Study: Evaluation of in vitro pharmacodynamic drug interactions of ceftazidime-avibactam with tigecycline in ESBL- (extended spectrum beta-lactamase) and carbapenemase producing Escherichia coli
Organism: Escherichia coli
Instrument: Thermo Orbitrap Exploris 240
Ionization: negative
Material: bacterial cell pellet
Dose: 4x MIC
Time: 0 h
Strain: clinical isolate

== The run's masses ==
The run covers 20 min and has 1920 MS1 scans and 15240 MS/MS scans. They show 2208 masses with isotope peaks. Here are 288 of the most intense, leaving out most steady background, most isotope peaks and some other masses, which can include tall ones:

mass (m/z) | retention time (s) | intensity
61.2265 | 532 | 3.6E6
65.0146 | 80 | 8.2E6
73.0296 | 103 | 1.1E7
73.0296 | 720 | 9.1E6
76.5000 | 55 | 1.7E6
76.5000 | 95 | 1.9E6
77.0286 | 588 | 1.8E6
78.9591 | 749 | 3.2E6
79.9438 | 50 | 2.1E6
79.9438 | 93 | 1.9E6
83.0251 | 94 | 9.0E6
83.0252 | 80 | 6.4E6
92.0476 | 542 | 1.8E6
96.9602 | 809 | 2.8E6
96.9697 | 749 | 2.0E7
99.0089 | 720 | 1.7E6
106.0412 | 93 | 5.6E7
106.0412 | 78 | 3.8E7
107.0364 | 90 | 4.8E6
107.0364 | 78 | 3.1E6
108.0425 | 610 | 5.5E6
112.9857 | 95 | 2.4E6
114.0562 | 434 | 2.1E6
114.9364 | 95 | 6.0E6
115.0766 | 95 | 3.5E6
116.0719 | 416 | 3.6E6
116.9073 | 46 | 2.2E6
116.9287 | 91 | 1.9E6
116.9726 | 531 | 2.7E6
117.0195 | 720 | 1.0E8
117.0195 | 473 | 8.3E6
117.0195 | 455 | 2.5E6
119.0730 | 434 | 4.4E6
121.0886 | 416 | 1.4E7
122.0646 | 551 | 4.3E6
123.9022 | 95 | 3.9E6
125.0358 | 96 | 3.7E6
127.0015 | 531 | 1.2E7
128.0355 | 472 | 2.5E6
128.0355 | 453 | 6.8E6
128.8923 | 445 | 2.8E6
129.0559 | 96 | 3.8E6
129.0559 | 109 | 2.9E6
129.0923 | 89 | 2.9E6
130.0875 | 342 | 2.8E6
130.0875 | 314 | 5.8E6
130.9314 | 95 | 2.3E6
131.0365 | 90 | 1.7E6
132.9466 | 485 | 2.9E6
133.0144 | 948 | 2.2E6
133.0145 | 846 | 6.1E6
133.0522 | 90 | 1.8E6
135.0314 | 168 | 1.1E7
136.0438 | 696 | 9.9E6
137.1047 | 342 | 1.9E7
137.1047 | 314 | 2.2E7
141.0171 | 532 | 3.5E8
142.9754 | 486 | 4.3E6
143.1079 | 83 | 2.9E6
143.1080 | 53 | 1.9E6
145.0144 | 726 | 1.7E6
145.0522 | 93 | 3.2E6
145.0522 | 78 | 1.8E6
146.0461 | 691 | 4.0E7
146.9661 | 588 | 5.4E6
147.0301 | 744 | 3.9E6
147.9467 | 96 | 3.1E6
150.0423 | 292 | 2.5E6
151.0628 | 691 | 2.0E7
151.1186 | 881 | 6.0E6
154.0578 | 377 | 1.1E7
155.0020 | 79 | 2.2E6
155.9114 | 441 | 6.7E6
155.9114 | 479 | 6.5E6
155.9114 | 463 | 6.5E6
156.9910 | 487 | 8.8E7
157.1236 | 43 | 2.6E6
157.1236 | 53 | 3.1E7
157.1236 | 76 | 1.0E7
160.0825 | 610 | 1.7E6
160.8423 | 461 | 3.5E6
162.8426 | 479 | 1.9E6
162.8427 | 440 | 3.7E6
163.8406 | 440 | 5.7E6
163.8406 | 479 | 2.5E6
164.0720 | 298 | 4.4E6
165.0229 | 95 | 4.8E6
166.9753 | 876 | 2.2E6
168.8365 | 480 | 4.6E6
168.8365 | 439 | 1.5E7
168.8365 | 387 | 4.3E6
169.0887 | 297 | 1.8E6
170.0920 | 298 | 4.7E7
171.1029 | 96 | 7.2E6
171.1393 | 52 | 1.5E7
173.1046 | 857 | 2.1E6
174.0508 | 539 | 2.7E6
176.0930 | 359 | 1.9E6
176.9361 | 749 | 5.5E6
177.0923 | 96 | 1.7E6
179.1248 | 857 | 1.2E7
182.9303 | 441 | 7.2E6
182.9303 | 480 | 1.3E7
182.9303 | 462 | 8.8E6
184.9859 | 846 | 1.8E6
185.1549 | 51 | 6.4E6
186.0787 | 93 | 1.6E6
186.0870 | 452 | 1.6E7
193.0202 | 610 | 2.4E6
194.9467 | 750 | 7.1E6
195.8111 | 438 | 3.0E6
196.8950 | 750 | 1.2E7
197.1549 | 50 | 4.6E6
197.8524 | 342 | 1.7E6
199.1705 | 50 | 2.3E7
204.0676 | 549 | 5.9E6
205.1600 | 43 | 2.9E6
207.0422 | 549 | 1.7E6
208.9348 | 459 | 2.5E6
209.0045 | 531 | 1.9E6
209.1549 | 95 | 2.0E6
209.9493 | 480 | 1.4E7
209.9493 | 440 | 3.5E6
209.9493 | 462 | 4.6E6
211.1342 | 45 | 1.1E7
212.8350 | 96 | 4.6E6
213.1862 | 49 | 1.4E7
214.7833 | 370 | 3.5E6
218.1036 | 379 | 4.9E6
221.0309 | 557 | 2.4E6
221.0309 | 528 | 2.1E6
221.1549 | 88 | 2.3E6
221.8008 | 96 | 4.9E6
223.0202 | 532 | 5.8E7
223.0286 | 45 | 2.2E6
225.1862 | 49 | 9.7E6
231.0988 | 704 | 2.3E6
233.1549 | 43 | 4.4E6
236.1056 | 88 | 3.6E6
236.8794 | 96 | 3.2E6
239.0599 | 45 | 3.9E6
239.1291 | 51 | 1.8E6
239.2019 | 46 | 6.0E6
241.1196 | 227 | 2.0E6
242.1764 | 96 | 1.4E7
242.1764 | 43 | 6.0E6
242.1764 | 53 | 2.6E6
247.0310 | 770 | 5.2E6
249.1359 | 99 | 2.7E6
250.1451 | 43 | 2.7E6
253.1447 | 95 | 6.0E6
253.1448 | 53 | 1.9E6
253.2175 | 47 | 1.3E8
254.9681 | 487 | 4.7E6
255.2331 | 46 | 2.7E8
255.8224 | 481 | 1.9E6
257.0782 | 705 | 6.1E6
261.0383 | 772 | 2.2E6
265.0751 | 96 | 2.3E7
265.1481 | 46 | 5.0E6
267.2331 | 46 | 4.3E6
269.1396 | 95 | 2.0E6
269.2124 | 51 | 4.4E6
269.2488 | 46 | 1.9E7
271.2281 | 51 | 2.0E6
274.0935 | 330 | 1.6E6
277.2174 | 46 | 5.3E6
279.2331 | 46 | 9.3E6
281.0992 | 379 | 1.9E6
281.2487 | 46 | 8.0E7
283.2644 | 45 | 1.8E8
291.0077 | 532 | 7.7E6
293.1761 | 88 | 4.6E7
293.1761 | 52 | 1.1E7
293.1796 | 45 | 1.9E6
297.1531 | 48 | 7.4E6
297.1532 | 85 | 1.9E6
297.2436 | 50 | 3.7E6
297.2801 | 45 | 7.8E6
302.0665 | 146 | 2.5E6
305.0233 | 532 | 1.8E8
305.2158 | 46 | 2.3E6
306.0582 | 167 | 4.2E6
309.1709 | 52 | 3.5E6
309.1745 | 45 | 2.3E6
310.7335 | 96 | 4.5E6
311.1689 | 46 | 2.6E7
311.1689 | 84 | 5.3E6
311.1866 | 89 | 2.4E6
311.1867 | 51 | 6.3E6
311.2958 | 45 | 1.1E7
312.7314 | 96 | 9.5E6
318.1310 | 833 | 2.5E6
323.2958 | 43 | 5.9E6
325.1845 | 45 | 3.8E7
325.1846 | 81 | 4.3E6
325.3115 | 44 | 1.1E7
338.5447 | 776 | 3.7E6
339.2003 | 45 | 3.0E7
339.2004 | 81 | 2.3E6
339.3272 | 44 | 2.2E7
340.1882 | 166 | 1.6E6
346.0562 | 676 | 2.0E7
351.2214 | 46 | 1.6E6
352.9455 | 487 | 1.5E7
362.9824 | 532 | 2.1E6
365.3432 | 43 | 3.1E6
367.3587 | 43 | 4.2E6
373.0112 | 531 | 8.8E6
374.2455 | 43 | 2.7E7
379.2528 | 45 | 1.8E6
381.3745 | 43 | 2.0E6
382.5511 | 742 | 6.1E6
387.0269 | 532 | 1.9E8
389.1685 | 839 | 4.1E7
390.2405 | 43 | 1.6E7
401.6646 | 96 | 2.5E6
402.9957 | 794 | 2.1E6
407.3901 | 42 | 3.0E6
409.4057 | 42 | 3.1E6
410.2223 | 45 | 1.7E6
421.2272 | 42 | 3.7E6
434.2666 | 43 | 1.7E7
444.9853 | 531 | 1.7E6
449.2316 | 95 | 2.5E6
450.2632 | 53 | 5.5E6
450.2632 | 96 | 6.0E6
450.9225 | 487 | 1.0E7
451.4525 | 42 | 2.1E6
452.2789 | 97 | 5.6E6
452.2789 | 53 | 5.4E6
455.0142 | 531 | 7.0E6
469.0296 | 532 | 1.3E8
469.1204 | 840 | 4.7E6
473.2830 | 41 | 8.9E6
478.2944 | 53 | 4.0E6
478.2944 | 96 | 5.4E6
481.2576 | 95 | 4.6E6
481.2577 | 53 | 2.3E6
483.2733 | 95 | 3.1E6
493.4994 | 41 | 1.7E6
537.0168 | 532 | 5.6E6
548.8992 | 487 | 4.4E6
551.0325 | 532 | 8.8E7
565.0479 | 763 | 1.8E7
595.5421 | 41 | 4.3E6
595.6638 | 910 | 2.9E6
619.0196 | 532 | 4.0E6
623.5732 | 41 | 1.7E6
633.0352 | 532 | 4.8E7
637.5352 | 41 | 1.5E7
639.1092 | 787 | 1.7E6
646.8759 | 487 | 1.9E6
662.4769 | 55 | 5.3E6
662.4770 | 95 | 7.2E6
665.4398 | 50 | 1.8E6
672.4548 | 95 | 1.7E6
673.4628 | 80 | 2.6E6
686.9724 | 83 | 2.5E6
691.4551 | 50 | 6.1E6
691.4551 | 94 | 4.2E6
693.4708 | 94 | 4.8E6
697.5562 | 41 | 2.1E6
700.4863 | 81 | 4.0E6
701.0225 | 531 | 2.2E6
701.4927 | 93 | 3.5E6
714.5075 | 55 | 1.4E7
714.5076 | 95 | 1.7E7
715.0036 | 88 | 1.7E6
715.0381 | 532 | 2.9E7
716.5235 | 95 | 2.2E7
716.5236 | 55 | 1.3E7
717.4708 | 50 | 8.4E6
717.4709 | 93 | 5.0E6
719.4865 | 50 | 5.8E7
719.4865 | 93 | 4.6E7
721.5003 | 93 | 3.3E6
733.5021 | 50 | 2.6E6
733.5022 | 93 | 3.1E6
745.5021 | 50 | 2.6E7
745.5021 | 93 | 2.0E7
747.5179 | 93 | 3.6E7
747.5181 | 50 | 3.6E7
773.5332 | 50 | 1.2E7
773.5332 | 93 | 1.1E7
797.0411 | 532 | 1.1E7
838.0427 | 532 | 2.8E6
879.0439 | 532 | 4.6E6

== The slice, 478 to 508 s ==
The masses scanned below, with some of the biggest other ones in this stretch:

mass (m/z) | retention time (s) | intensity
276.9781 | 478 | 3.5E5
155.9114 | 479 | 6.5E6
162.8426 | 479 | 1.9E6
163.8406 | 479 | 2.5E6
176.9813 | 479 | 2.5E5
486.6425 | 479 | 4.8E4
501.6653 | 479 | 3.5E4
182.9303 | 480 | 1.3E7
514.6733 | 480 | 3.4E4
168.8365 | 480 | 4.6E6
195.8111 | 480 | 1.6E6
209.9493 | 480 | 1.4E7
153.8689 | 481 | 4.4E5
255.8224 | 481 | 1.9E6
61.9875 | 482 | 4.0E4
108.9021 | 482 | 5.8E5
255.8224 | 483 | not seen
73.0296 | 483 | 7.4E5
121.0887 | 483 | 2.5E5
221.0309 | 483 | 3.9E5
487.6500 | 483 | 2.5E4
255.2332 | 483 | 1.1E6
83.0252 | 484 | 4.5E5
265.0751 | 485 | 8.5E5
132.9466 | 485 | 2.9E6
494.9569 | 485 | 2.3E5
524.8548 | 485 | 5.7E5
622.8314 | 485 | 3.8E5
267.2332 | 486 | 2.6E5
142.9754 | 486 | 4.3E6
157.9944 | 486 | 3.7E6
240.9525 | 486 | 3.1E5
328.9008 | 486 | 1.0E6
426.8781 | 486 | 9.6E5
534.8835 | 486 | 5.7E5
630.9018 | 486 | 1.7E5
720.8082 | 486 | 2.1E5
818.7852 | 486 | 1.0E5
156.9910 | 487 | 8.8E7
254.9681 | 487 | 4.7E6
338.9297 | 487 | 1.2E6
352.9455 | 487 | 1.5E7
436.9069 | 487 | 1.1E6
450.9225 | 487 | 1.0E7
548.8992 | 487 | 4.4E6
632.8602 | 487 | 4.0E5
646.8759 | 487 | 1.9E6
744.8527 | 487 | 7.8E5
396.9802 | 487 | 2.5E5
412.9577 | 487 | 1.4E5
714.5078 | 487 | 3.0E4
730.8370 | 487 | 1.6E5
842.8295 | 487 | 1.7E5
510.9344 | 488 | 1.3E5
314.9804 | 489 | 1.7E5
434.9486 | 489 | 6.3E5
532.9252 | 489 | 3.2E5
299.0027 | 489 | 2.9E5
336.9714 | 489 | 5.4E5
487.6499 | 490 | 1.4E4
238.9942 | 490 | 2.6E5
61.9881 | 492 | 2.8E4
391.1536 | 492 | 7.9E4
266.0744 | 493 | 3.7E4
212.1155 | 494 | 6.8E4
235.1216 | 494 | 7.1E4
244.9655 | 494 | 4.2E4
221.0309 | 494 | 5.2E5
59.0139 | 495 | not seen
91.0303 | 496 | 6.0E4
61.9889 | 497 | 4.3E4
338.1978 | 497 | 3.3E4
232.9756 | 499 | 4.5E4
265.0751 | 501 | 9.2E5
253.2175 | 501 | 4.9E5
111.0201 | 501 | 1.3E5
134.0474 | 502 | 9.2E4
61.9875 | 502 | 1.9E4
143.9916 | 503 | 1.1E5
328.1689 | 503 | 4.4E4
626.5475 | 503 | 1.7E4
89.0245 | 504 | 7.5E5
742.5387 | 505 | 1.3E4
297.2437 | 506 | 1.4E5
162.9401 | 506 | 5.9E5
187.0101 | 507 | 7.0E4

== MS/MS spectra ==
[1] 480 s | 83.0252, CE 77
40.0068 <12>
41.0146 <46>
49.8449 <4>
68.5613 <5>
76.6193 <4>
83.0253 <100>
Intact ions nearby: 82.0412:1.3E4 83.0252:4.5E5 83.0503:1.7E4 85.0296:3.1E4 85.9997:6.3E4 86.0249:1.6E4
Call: Ion C3H3N2O-, likely [M-H]- of C3H4N2O; structure open.
Possible structures for C3H4N2O [M-H]- (probability): N-cyanoacetamide, CC(=O)NC#N: 45%; not listed: 55%

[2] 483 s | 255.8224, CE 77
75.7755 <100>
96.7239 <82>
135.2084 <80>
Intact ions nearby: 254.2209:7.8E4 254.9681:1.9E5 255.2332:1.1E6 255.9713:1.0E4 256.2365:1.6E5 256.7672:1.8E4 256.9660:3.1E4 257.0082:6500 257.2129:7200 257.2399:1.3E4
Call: Likely inorganic or metal-containing ion. A better scan would help confirm this.

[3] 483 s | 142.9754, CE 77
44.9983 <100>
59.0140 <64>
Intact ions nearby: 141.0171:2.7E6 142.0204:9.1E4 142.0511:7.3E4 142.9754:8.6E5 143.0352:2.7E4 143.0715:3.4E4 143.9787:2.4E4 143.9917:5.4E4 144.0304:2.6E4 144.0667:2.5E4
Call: Probably not a sample metabolite as such: salt cluster ion, C3H4O4K-. A better scan would help confirm this.

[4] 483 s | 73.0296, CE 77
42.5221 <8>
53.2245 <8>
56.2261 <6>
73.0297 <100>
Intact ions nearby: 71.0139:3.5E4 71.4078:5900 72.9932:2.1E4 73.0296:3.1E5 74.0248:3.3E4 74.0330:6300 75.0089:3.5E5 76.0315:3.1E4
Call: Tentative composition C3H5O2-. A better scan would help confirm this.

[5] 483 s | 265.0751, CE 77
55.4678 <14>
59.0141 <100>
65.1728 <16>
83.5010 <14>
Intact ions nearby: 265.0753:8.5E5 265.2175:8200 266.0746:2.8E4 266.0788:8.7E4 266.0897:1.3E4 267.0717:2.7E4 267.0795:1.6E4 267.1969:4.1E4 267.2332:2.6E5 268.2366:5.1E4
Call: Tentative composition C10H17O6S-. A better scan would help confirm this.
Peak assignments: 59.0141: C2H3O2-

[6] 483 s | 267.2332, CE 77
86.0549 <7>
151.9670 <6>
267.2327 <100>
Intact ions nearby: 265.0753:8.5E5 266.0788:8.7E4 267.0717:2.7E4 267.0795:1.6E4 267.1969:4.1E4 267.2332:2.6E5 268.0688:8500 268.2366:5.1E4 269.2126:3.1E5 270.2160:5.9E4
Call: Ion formula C17H31O2-; adduct and structure open. A better scan would help confirm this.

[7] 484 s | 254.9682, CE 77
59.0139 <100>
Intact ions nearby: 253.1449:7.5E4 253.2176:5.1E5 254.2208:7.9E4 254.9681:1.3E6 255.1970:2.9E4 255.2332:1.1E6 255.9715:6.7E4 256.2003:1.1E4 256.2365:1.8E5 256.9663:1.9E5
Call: Probably not a sample metabolite as such: salt cluster ion, C4H9O8PK-.

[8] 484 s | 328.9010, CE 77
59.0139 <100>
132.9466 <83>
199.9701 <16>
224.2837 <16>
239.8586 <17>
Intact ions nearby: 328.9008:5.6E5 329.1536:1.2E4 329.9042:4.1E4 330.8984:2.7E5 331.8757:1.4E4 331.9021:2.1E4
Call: Probably not a sample metabolite as such: salt cluster ion, C4H9O8ClPK2-. A better scan would help confirm this.

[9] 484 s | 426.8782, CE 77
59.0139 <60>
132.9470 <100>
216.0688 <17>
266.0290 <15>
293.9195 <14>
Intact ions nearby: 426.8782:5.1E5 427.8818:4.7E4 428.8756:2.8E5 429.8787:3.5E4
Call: Tentative composition C16H6BrCl2O5-. A better scan would help confirm this.

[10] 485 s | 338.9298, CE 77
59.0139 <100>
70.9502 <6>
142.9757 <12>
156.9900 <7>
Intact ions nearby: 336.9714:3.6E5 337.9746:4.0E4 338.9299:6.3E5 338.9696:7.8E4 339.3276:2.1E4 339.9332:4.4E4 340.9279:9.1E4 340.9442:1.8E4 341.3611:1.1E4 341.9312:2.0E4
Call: Probably not a sample metabolite as such: salt cluster ion, C5H10O10PK2-.

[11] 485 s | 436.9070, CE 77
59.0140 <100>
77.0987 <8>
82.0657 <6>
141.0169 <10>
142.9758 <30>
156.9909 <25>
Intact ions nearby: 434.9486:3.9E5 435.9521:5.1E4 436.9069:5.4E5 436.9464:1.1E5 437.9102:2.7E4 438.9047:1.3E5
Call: Probably not a sample metabolite as such: salt cluster ion, C5H7O14PNa5-.

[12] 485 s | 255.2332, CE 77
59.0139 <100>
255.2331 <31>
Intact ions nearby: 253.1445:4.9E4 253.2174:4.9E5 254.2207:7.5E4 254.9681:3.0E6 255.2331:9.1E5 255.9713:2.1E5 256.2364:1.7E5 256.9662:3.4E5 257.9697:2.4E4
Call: Ion C16H31O2-, likely [M-H]- of C16H32O2; structure open. Likely class: Fatty Acyls.
Peak assignments: 255.2331: precursor; 59.0139: C2H3O2-

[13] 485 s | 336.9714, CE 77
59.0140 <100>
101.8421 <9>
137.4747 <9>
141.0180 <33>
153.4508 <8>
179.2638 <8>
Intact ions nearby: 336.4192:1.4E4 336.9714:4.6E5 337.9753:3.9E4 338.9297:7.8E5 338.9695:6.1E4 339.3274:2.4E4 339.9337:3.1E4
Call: Probably not a sample metabolite as such: salt cluster ion, C8H12O8NaK2-.

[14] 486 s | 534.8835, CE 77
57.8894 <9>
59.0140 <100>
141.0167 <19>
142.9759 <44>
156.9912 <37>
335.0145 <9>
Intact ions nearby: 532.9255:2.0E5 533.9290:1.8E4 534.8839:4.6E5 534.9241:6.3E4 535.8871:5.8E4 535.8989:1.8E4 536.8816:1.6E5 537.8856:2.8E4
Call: Probably not a sample metabolite as such: salt cluster ion, C5H6O14F6P2Na3-.

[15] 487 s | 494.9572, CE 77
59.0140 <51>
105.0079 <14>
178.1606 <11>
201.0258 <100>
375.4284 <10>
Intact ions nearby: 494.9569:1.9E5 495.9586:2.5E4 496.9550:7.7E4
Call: Ranked ion formulas (unconfirmed): C11H13O18P2-, score 0.30.

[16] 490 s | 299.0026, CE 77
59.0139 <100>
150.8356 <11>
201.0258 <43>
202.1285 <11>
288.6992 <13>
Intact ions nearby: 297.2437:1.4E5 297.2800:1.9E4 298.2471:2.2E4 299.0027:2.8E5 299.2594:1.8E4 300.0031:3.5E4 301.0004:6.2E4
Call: Neutral losses: H3PO4 to 201.0258.

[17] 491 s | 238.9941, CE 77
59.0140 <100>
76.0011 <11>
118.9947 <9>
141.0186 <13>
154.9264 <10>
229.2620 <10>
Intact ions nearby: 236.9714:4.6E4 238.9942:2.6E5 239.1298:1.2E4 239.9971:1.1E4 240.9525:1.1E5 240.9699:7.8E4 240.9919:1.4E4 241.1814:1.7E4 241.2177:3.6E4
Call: Probably not a sample metabolite as such: salt cluster ion, C4H9O8PNa-. A better scan would help confirm this.

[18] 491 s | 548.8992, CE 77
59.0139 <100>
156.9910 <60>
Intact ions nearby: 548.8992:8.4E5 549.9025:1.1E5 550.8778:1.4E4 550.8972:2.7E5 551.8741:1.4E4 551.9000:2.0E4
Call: Probably not a sample metabolite as such: salt cluster ion, C6H12O18P2Na5-.

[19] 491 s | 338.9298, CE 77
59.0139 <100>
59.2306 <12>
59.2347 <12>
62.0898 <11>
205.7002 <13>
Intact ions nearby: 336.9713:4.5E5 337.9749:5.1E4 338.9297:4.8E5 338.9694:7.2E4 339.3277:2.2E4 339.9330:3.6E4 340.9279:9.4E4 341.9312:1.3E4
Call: Probably not a sample metabolite as such: salt cluster ion, C5H10O10PK2-. A better scan would help confirm this.

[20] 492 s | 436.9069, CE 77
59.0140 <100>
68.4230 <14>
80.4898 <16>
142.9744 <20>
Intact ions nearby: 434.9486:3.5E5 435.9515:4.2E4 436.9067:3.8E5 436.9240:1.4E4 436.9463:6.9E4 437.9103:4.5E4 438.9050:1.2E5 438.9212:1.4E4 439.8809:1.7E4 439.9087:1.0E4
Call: Probably not a sample metabolite as such: salt cluster ion, C5H7O14PNa5-.

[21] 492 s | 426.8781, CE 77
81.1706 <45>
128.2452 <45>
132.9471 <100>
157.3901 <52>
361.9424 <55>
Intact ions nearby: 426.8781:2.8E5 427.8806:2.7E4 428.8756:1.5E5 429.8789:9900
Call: Tentative composition C16H6BrCl2O5-. A better scan would help confirm this. Much of the strong signal is not assigned to this ion.

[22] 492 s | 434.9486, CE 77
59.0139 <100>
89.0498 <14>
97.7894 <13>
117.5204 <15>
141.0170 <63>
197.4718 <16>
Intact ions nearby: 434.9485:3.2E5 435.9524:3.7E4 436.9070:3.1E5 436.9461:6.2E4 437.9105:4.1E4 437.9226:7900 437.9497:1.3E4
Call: Probably not a sample metabolite as such: salt cluster ion, C8H15O12PNaK2-. A better scan would help confirm this.

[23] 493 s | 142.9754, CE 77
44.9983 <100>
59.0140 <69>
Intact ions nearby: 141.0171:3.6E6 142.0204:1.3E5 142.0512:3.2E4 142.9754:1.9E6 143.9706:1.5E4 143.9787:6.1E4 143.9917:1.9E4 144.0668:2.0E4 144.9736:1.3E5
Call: Probably not a sample metabolite as such: salt cluster ion, C3H4O4K-.

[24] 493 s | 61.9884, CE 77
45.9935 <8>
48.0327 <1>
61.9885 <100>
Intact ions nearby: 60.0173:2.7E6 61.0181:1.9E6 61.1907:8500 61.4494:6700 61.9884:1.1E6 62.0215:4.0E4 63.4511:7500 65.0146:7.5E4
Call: Ion formula NO3-; adduct and structure open. Possibly formed in the source.

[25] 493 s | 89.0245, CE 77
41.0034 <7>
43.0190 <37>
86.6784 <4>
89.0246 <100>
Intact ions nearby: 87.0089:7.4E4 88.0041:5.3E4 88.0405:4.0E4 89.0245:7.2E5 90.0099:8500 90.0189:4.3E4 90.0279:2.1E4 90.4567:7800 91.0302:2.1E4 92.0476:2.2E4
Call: Ion formula C3H5O3-; adduct and structure open.
Peak assignments: 89.0246: precursor; 43.0190: C2H3O-; 41.0034: C2HO-

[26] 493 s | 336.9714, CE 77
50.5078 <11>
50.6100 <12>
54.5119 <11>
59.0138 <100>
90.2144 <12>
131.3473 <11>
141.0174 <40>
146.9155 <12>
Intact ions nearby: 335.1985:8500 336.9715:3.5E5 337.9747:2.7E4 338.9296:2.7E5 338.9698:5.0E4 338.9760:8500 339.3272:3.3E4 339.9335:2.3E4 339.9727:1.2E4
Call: Probably not a sample metabolite as such: salt cluster ion, C8H12O8NaK2-. A better scan would help confirm this.

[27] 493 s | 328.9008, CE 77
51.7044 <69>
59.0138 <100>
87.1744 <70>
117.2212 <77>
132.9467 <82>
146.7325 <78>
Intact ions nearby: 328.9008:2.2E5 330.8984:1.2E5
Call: Probably not a sample metabolite as such: salt cluster ion, C4H9O8ClPK2-.

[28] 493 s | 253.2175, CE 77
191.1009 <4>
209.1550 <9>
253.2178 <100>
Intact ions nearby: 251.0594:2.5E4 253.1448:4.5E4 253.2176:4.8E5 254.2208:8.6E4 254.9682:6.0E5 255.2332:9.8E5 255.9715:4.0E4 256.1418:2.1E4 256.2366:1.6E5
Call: Ion C16H29O2-, likely [M-H]- of C16H30O2; structure open. A better scan would help confirm this.
Peak assignments: 253.2178: precursor; 209.1550: C13H21O2-

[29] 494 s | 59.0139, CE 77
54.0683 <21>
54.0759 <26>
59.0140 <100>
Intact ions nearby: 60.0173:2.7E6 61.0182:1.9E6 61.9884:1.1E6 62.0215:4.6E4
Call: Ion formula C2H3O2-; adduct and structure open. A better scan would help confirm this.

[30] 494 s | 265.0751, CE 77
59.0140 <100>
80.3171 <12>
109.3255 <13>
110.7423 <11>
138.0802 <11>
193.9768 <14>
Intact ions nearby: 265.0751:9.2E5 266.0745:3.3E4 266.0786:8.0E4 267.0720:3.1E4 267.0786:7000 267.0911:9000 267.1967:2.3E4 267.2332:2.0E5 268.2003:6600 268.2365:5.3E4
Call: Tentative composition C10H17O6S-. A better scan would help confirm this.
Peak assignments: 59.0140: C2H3O2-

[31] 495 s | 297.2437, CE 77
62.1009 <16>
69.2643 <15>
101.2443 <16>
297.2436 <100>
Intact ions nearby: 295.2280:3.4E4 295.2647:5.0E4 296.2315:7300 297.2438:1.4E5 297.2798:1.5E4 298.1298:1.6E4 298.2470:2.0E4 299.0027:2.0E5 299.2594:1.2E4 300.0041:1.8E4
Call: Ion formula C18H33O3-; adduct and structure open. A better scan would help confirm this.

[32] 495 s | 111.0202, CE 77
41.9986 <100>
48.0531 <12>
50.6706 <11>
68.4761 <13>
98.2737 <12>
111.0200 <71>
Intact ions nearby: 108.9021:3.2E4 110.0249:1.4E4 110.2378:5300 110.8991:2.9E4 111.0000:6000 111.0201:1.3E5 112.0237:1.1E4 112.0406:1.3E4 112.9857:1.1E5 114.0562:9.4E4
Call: Ion formula C4H3N2O2-; adduct and structure open. A better scan would help confirm this.
Peak assignments: 111.0200: precursor; 41.9986: CNO-

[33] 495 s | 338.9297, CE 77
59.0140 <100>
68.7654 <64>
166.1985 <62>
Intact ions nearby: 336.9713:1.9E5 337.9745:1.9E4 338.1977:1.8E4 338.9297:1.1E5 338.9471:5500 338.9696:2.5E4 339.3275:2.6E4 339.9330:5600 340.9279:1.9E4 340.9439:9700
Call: Probably not a sample metabolite as such: salt cluster ion, C5H10O10PK2-. A better scan would help confirm this.

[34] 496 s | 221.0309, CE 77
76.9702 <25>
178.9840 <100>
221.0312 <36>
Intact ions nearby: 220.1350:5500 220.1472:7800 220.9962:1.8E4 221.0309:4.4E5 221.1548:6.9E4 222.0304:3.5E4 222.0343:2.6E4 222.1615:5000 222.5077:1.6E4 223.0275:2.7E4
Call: Likely inorganic or metal-containing ion.

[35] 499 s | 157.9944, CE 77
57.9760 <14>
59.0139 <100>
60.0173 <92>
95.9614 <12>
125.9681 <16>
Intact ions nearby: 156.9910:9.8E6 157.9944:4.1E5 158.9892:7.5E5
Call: Neutral losses: CH4O to 125.9681, H3PO4 to 60.0173.

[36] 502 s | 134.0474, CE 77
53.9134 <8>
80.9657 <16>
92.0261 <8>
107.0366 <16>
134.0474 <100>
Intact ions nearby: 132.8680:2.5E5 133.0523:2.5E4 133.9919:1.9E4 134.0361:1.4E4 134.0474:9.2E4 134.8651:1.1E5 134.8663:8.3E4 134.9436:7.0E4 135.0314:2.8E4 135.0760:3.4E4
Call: Ion formula C5H4N5-; adduct and structure open.

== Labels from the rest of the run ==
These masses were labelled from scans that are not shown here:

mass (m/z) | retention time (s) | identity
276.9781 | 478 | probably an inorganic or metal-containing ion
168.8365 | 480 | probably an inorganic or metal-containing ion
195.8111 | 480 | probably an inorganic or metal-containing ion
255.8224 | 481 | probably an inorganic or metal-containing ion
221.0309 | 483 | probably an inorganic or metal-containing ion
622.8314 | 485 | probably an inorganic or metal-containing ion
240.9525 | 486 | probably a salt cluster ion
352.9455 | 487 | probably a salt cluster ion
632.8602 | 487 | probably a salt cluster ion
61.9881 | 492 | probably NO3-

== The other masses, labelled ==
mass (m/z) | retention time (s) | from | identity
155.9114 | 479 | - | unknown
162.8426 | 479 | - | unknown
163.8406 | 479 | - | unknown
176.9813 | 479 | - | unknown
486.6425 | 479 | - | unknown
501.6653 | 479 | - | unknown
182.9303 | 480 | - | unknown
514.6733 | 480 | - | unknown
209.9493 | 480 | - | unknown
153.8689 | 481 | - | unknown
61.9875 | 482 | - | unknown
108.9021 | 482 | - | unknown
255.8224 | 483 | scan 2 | probably an inorganic or metal-containing ion (not in the survey scan, so doubtful)
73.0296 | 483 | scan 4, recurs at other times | tentatively C3H5O2- (perhaps background, or a peak's tail)
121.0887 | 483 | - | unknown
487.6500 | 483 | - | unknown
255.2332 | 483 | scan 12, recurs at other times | probably C16H32O2 [M-H]- (perhaps background, or a peak's tail)
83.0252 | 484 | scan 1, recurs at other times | probably C3H4N2O [M-H]- (perhaps background, or a peak's tail)
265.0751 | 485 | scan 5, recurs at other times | tentatively C10H17O6S- (perhaps background, or a peak's tail)
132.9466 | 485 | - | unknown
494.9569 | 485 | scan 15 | unknown
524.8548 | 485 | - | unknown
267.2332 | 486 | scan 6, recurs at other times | probably C17H31O2- (perhaps background, or a peak's tail)
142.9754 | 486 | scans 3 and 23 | probably a salt cluster ion
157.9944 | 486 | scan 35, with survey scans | probably an isotope peak of 156.9910
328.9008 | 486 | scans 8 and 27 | probably a salt cluster ion
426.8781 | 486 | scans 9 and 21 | tentatively C16H6BrCl2O5-
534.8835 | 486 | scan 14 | probably a salt cluster ion
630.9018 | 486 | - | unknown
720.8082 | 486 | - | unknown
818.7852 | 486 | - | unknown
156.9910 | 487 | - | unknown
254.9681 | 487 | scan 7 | probably a salt cluster ion
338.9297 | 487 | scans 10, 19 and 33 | probably a salt cluster ion
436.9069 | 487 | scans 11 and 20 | probably a salt cluster ion
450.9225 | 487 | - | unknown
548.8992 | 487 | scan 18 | probably a salt cluster ion
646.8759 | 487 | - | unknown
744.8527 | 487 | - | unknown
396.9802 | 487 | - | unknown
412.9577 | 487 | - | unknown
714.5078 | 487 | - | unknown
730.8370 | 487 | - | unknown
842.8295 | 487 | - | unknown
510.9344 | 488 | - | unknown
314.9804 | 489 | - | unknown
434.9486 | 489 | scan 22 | probably a salt cluster ion
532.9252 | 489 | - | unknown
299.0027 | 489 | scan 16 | unknown
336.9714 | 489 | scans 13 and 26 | probably a salt cluster ion
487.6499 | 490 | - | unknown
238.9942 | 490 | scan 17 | probably a salt cluster ion
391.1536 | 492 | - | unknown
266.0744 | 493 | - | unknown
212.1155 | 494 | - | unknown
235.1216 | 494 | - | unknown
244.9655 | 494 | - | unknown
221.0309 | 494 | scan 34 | probably an inorganic or metal-containing ion
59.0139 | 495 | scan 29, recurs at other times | probably C2H3O2- (not in the survey scan, so doubtful) (perhaps background, or a peak's tail)
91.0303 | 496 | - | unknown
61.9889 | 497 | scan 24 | probably NO3-
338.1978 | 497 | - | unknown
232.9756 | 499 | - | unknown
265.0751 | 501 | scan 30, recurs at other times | tentatively C10H17O6S- (perhaps background, or a peak's tail)
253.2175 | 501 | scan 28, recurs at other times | probably C16H30O2 [M-H]- (perhaps background, or a peak's tail)
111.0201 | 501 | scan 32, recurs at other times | probably C4H3N2O2- (perhaps background, or a peak's tail)
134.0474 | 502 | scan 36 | probably C5H4N5-
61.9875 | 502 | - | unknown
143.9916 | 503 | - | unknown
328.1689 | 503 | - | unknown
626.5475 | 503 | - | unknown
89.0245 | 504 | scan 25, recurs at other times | C3H5O3- (perhaps background, or a peak's tail)
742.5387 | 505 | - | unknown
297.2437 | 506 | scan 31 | probably C18H33O3-
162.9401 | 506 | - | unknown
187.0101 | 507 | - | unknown